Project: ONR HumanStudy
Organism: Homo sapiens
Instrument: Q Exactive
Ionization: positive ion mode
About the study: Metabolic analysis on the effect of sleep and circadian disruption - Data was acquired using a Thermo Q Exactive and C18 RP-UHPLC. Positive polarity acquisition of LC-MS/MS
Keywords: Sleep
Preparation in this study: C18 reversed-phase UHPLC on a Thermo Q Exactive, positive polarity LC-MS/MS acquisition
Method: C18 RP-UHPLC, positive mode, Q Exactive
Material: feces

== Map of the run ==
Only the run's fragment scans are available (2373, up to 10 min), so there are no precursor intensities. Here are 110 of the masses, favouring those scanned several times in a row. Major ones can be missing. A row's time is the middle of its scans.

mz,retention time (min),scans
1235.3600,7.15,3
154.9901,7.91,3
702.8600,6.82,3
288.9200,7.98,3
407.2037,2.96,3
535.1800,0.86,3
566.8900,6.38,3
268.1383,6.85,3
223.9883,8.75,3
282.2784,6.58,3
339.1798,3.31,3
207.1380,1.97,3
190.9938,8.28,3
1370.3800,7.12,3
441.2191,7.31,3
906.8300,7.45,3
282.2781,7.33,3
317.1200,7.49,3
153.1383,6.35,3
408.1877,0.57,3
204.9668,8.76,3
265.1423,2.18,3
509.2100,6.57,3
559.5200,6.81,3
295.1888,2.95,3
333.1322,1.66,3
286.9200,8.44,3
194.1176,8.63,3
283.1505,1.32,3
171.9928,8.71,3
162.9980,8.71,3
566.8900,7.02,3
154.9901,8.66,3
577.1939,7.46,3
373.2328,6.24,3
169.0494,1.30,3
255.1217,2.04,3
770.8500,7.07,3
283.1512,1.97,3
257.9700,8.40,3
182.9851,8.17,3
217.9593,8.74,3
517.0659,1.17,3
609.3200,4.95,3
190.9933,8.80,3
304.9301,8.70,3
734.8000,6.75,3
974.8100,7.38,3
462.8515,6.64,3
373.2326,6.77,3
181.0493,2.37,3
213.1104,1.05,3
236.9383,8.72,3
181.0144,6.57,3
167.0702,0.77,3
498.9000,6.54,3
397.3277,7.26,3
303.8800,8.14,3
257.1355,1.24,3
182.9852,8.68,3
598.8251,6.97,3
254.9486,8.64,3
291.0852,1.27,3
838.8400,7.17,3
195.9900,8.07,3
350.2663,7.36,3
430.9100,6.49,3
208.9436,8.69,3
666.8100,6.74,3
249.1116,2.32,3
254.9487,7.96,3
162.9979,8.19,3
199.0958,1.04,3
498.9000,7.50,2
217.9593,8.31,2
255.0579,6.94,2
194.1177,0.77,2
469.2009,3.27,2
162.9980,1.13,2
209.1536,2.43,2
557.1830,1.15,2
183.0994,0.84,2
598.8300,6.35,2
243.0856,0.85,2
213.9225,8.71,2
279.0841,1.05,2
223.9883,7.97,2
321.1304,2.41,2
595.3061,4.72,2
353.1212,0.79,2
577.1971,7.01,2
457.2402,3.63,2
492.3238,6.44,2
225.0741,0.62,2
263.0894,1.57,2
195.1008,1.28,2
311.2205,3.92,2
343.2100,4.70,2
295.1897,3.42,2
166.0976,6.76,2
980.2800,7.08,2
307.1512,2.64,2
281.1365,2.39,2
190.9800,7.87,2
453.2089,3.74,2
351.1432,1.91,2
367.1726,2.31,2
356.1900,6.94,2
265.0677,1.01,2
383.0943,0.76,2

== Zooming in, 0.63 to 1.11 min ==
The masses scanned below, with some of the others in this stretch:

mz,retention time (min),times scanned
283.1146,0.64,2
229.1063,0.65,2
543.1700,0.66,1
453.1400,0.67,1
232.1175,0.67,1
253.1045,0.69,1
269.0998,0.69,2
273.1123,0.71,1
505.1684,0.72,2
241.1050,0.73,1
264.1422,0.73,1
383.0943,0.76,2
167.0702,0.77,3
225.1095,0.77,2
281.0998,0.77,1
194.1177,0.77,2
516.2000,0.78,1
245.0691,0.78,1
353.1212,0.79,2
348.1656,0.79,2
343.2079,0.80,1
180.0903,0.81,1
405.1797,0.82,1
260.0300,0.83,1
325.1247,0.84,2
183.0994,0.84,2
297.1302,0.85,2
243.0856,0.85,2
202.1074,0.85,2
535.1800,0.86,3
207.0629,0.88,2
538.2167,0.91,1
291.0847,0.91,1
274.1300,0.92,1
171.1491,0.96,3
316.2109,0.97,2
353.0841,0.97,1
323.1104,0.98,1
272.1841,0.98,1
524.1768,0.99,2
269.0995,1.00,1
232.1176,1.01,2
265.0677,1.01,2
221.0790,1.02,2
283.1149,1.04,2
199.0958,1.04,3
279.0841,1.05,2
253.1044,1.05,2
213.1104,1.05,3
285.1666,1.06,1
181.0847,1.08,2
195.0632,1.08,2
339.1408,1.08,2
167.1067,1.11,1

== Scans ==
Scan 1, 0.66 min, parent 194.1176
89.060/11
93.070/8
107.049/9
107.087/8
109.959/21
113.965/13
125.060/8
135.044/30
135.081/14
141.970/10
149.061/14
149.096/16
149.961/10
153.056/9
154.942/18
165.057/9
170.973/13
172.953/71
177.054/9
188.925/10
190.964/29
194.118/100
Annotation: Tentative composition C11H16NO2+. Some main peaks are unassigned, so the spectrum may be mixed.

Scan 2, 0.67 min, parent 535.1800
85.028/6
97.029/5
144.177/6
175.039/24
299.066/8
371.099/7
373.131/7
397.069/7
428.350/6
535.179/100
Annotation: Ion C24H32NaO12+, likely [M+Na]+ of C24H32O12; structure open. This scan alone may not settle the call. Estimated probability 0.84.
Annotated peaks: m/z 535.179 C24H32NaO12+ (precursor) | m/z 371.099 C16H19O10+ | m/z 175.039 C10H7O3+ | m/z 97.029 C5H5O2+ | m/z 85.028 C4H5O2+

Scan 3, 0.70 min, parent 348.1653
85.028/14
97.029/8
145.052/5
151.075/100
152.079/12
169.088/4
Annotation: [M+NH4]+ of C15H22O8; probably COc1cc(CCO)ccc1OC1OC(CO)C(O)C(O)C1O or a near isomer. Estimated probability 0.80. Class: Organooxygen compounds.
Annotated peaks: m/z 151.075 C9H11O2+ | m/z 97.029 C5H5O2+ | m/z 85.028 C4H5O2+
Chance of each structure for C15H22O8 [M+NH4]+: COc1cc(CCO)ccc1OC1OC(CO)C(O)C(O)C1O (12%) | COc1cc(CCOC2OC(CO)C(O)C(O)C2O)ccc1O (8%) | COc1ccc(CCO)cc1OC1OC(CO)C(O)C(O)C1O (in silico) (3%) | other (77%)

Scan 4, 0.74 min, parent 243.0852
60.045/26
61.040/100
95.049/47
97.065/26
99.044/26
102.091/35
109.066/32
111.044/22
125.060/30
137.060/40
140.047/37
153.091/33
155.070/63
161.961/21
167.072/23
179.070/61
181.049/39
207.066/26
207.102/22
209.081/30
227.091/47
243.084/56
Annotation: Ion C11H15O6+, likely [M+H]+ of C11H14O6; structure open. This scan alone may not settle the call. Estimated probability 0.77.
Annotated peaks: m/z 243.084 C11H15O6+ (precursor) | m/z 207.066 C11H11O4+ | m/z 181.049 C9H9O4+ | m/z 179.070 C10H11O3+ | m/z 155.070 C8H11O3+ | m/z 137.060 C8H9O2+ | m/z 125.060 C7H9O2+ | m/z 111.044 C6H7O2+ | m/z 109.066 C7H9O+ | m/z 99.044 C5H7O2+ | m/z 97.065 C6H9O+ | m/z 95.049 C6H7O+
Chance of each structure for C11H14O6 [M+H]+: 2,3-dihydroxy-1-(4-hydroxy-3,5-dimethoxyphenyl)propan-1-one, COc1cc(C(=O)C(O)CO)cc(OC)c1O (35%) | methyl 2-hydroxy-2-(4-hydroxy-3,5-dimethoxyphenyl)acetate, COC(=O)C(O)c1cc(OC)c(O)c(OC)c1 (3%) | other (62%)

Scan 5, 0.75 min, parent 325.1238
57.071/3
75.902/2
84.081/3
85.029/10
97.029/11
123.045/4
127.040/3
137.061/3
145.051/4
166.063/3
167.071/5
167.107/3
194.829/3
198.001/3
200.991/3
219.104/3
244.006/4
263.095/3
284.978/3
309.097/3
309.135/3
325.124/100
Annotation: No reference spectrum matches. No confident formula. Small ions: 123.045 C7H7O2+, 97.029 C5H5O2+, 85.029 C4H5O2+, 84.081 C5H10N+, 57.071 C4H9+.

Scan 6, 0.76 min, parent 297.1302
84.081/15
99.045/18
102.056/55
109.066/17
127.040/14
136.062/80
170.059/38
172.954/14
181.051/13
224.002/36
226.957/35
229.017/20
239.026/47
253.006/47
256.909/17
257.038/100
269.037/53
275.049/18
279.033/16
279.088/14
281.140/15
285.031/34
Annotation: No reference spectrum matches. No confident formula. Small ions: 102.056 C4H8NO2+, 84.081 C5H10N+.

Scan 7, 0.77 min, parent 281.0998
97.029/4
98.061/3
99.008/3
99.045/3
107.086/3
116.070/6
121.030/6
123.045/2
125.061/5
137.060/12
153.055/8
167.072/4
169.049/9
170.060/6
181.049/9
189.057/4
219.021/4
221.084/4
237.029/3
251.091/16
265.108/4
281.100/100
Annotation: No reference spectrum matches. No confident formula. Losses from the precursor: CH2O to 251.091. Small ions: 116.070 C5H10NO2+, 107.086 C8H11+, 99.045 C5H7O2+, 99.008 C4H3O3+, 97.029 C5H5O2+.

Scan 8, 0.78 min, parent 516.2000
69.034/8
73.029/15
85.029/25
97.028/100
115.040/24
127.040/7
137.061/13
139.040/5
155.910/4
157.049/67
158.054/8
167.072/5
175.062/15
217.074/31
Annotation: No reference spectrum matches. No confident formula. Small ions: 85.029 C4H5O2+, 73.029 C3H5O2+.

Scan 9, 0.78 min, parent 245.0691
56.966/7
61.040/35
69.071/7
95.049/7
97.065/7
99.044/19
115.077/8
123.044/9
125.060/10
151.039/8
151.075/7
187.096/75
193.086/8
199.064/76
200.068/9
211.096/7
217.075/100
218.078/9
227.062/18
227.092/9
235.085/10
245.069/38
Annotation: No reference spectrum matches. Formula candidates: C8H13N4O3S+ 0.62. Top candidate: [M+H]+ of C8H12N4O3S. Assuming C8H13N4O3S+: assigned ions: 217.075 C7H13N4O2S+, 199.064 C7H11N4OS+, 115.077 C6H11O2+, 99.044 C5H7O2+, 97.065 C6H9O+, 95.049 C6H7O+, 69.071 C5H9+. Losses from the precursor: CO to 217.075, CH2O2 to 199.064.

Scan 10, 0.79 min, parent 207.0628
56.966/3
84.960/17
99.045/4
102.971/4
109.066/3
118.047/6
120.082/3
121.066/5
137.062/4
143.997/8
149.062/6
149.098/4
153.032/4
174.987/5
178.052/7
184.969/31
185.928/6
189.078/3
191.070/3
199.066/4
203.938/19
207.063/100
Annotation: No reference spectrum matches. No confident formula. Losses from the precursor: 3 H2O to 153.032. Small ions: 109.066 C7H9O+, 99.045 C5H7O2+.

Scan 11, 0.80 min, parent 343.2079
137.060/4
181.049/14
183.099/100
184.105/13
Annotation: Ion formula C16H32NaO6+; adduct and structure open. Estimated probability 0.99.
Annotated peaks: m/z 183.099 C8H16NaO3+ | m/z 137.060 C8H9O2+

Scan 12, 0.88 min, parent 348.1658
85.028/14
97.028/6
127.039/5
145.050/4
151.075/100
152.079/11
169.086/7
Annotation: Level 3: C15H22O8 | [M+NH4]+ | Homovanillyl alcohol 4-O-glucoside or isomer | COc1cc(CCO)ccc1OC1OC(CO)C(O)C(O)C1O.
Annotated peaks: m/z 169.086 C9H13O3+ | m/z 151.075 C9H11O2+ | m/z 145.050 C6H9O4+ | m/z 85.028 C4H5O2+

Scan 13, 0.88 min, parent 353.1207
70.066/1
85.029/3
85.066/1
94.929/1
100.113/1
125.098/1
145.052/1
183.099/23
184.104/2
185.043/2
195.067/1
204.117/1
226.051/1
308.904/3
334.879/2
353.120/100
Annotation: Elutes with scan 3, and the two masses fit one molecule, C15H22O8, as [M+NH4]+ there and [M+Na]+ here. [M+Na]+ of C15H22O8; probably COc1cc(CCO)ccc1OC1OC(CO)C(O)C(O)C1O or a near isomer. Estimated probability 0.75. Class: Organooxygen compounds. Another ion of the same compound would help confirm this.
Annotated peaks: m/z 353.120 C15H22NaO8+ (precursor) | m/z 195.067 C10H11O4+ | m/z 183.099 C8H16NaO3+ | m/z 85.066 C5H9O+ | m/z 85.029 C4H5O2+

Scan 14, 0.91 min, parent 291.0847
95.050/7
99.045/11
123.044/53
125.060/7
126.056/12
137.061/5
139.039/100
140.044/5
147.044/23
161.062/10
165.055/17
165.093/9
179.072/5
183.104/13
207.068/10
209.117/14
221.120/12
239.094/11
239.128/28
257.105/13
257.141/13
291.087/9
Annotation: Ion formula C15H15O6+; adduct and structure open. Estimated probability 0.99. Class: Flavonoids.
Annotated peaks: m/z 291.087 C15H15O6+ (precursor) | m/z 165.055 C9H9O3+ | m/z 147.044 C9H7O2+ | m/z 139.039 C7H7O3+ | m/z 137.061 C8H9O2+ | m/z 125.060 C7H9O2+ | m/z 123.044 C7H7O2+ | m/z 99.045 C5H7O2+ | m/z 95.050 C6H7O+
Chance of each structure for C15H14O6 [M+H]+: epicatechin, Oc1cc(O)c2c(c1)OC(c1ccc(O)c(O)c1)C(O)C2 (26%) | 3`,4,4`,5,7-Pentahydroxyflavan, Oc1cc(O)c2c(c1)OC(c1ccc(O)c(O)c1)CC2O (5%) | 2-(2,3-dihydroxyphenyl)-3,4-dihydro-2H-chromene-3,5,7-triol, Oc1cc(O)c2c(c1)OC(c1cccc(O)c1O)C(O)C2 (5%) | other (64%)

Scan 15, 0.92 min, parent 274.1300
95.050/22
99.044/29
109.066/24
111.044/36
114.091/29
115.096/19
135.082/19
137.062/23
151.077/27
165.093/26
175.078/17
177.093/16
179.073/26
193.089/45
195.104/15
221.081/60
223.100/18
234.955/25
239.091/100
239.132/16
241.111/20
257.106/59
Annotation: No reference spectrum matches. No confident formula. Small ions: 109.066 C7H9O+.

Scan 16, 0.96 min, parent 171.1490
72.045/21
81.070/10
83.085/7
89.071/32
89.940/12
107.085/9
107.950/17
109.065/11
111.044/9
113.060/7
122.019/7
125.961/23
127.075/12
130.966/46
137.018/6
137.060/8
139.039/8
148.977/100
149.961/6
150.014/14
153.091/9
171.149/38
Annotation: Tentative composition C9H19N2O+. Some main peaks are unassigned, so the spectrum may be mixed.

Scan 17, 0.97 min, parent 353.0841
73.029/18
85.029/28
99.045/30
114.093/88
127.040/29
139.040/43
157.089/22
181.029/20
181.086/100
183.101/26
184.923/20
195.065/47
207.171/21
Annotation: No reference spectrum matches. Formula candidates: C10H18N4O8P+ 0.09. Small ions: 114.093 C6H12NO+, 85.029 C4H5O2+, 73.029 C3H5O2+.

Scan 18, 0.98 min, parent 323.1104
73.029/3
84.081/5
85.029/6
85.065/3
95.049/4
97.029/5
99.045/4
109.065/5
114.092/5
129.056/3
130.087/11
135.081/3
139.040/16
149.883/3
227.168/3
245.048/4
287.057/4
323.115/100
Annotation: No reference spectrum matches. No confident formula. Small ions: 130.087 C6H12NO2+, 114.092 C6H12NO+, 85.029 C4H5O2+, 84.081 C5H10N+, 73.029 C3H5O2+.

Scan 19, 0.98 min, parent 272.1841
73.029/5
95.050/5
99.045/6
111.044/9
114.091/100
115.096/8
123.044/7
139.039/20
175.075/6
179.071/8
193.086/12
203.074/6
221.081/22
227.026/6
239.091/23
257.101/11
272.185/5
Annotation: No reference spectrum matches. Formula candidates: C14H26NO4+ 0.27. Small ions: 99.045 C5H7O2+.

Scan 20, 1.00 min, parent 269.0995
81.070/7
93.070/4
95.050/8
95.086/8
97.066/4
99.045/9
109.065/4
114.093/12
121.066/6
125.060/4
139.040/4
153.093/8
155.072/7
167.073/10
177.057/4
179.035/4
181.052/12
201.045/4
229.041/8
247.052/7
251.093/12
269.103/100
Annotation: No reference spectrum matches. No confident formula. Small ions: 99.045 C5H7O2+, 95.086 C7H11+, 95.050 C6H7O+, 93.070 C7H9+, 81.070 C6H9+.

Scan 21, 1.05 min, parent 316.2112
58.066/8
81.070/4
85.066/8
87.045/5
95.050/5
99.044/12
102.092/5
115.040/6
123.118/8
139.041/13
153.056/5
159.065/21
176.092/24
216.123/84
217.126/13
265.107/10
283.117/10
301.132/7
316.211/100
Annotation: [M+H]+ of C16H29NO5; best candidate, uncertain: COC(=O)CCC(=O)OCCN1C(C)(C)CC(O)CC1(C)C. Estimated probability 0.61.
Annotated peaks: m/z 316.211 C16H30NO5+ (precursor) | m/z 216.123 C10H18NO4+ | m/z 176.092 C7H14NO4+ | m/z 159.065 C7H11O4+ | m/z 123.118 C9H15+ | m/z 102.092 C5H12NO+ | m/z 99.044 C5H7O2+ | m/z 95.050 C6H7O+ | m/z 87.045 C4H7O2+ | m/z 85.066 C5H9O+ | m/z 81.070 C6H9+ | m/z 58.066 C3H8N+
Chance of each structure for C16H29NO5 [M+H]+: COC(=O)CCC(=O)OCCN1C(C)(C)CC(O)CC1(C)C (61%) | C=C(CC(=O)OC)OOCCN1C(C)(C)CC(O)CC1(C)C (6%) | COC(=O)CCC(=O)OCCN1C(C)(C)CCC(O)C1(C)C (3%) | other (30%)

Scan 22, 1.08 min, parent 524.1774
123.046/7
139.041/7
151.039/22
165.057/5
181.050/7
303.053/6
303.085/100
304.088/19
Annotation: Ion C24H30NO12+, likely [M+NH4]+ of C24H26O12; structure open. Estimated probability 0.90.
Annotated peaks: m/z 303.085 C16H15O6+ | m/z 303.053 C8H15O12+ | m/z 181.050 C9H9O4+ | m/z 151.039 C8H7O3+

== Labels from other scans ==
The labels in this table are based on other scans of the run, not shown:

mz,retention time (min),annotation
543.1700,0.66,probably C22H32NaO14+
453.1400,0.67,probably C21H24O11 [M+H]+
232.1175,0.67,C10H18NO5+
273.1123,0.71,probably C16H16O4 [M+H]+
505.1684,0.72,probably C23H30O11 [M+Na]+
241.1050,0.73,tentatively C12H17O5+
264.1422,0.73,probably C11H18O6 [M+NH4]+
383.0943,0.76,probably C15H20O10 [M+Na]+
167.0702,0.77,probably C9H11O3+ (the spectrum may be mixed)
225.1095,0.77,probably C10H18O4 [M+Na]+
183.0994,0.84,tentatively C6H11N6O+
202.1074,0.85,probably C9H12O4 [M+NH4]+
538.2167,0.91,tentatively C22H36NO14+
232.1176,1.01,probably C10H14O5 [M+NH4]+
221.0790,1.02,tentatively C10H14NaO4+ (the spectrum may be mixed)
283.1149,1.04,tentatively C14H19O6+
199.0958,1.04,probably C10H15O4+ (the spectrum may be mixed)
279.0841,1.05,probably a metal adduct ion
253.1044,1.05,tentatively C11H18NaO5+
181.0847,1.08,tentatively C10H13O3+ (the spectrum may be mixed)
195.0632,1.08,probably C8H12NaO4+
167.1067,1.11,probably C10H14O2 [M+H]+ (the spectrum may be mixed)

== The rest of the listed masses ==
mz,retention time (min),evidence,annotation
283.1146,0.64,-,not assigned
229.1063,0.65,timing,probably [M+H-H2O]+ of the molecule that gives 264.1422 (C11H18O6)
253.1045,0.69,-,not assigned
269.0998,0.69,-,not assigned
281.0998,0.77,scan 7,not assigned
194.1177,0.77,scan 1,tentatively C11H16NO2+ (the spectrum may be mixed)
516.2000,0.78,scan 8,not assigned
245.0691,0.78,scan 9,not assigned
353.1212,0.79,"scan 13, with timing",probably [M+Na]+ of the molecule that gives 348.1656 (likely COc1cc(CCO)ccc1OC1OC(CO)C(O)C(O)C1O or an isomer)
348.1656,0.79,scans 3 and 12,"likely COc1cc(CCO)ccc1OC1OC(CO)C(O)C(O)C1O or an isomer, C15H22O8 [M+NH4]+"
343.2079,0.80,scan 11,C16H32NaO6+
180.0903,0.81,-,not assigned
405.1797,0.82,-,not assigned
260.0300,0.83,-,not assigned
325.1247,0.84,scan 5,not assigned
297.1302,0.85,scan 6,not assigned
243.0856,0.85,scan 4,probably C11H14O6 [M+H]+
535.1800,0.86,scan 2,probably C24H32O12 [M+Na]+
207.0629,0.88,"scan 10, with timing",probably [M+Na]+ of the molecule that gives 202.1074 (C9H12O4)
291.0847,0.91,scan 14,C15H15O6+
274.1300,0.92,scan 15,not assigned
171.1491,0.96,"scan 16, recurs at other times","tentatively C9H19N2O+ (the spectrum may be mixed) (perhaps background, or a peak's tail)"
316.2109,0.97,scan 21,"tentatively COC(=O)CCC(=O)OCCN1C(C)(C)CC(O)CC1(C)C, C16H29NO5 [M+H]+, usually a lab contaminant"
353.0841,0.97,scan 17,not assigned
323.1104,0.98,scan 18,not assigned
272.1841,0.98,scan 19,not assigned
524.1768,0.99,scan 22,probably C24H26O12 [M+NH4]+
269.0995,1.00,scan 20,not assigned
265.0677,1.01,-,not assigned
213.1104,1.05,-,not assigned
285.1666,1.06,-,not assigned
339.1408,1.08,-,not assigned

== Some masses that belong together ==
- At 0.73 min, 2 masses probably come from one molecule, C11H18O6: 264.1422 [M+NH4]+ and 229.1063 [M+H-H2O]+.
- At 0.79 min, 2 masses probably come from one molecule, likely COc1cc(CCO)ccc1OC1OC(CO)C(O)C(O)C1O or an isomer (C15H22O8): 348.1656 [M+NH4]+ and 353.1212 [M+Na]+.
- At 0.85 min, 2 masses probably come from one molecule, C9H12O4: 202.1074 [M+NH4]+ and 207.0629 [M+Na]+.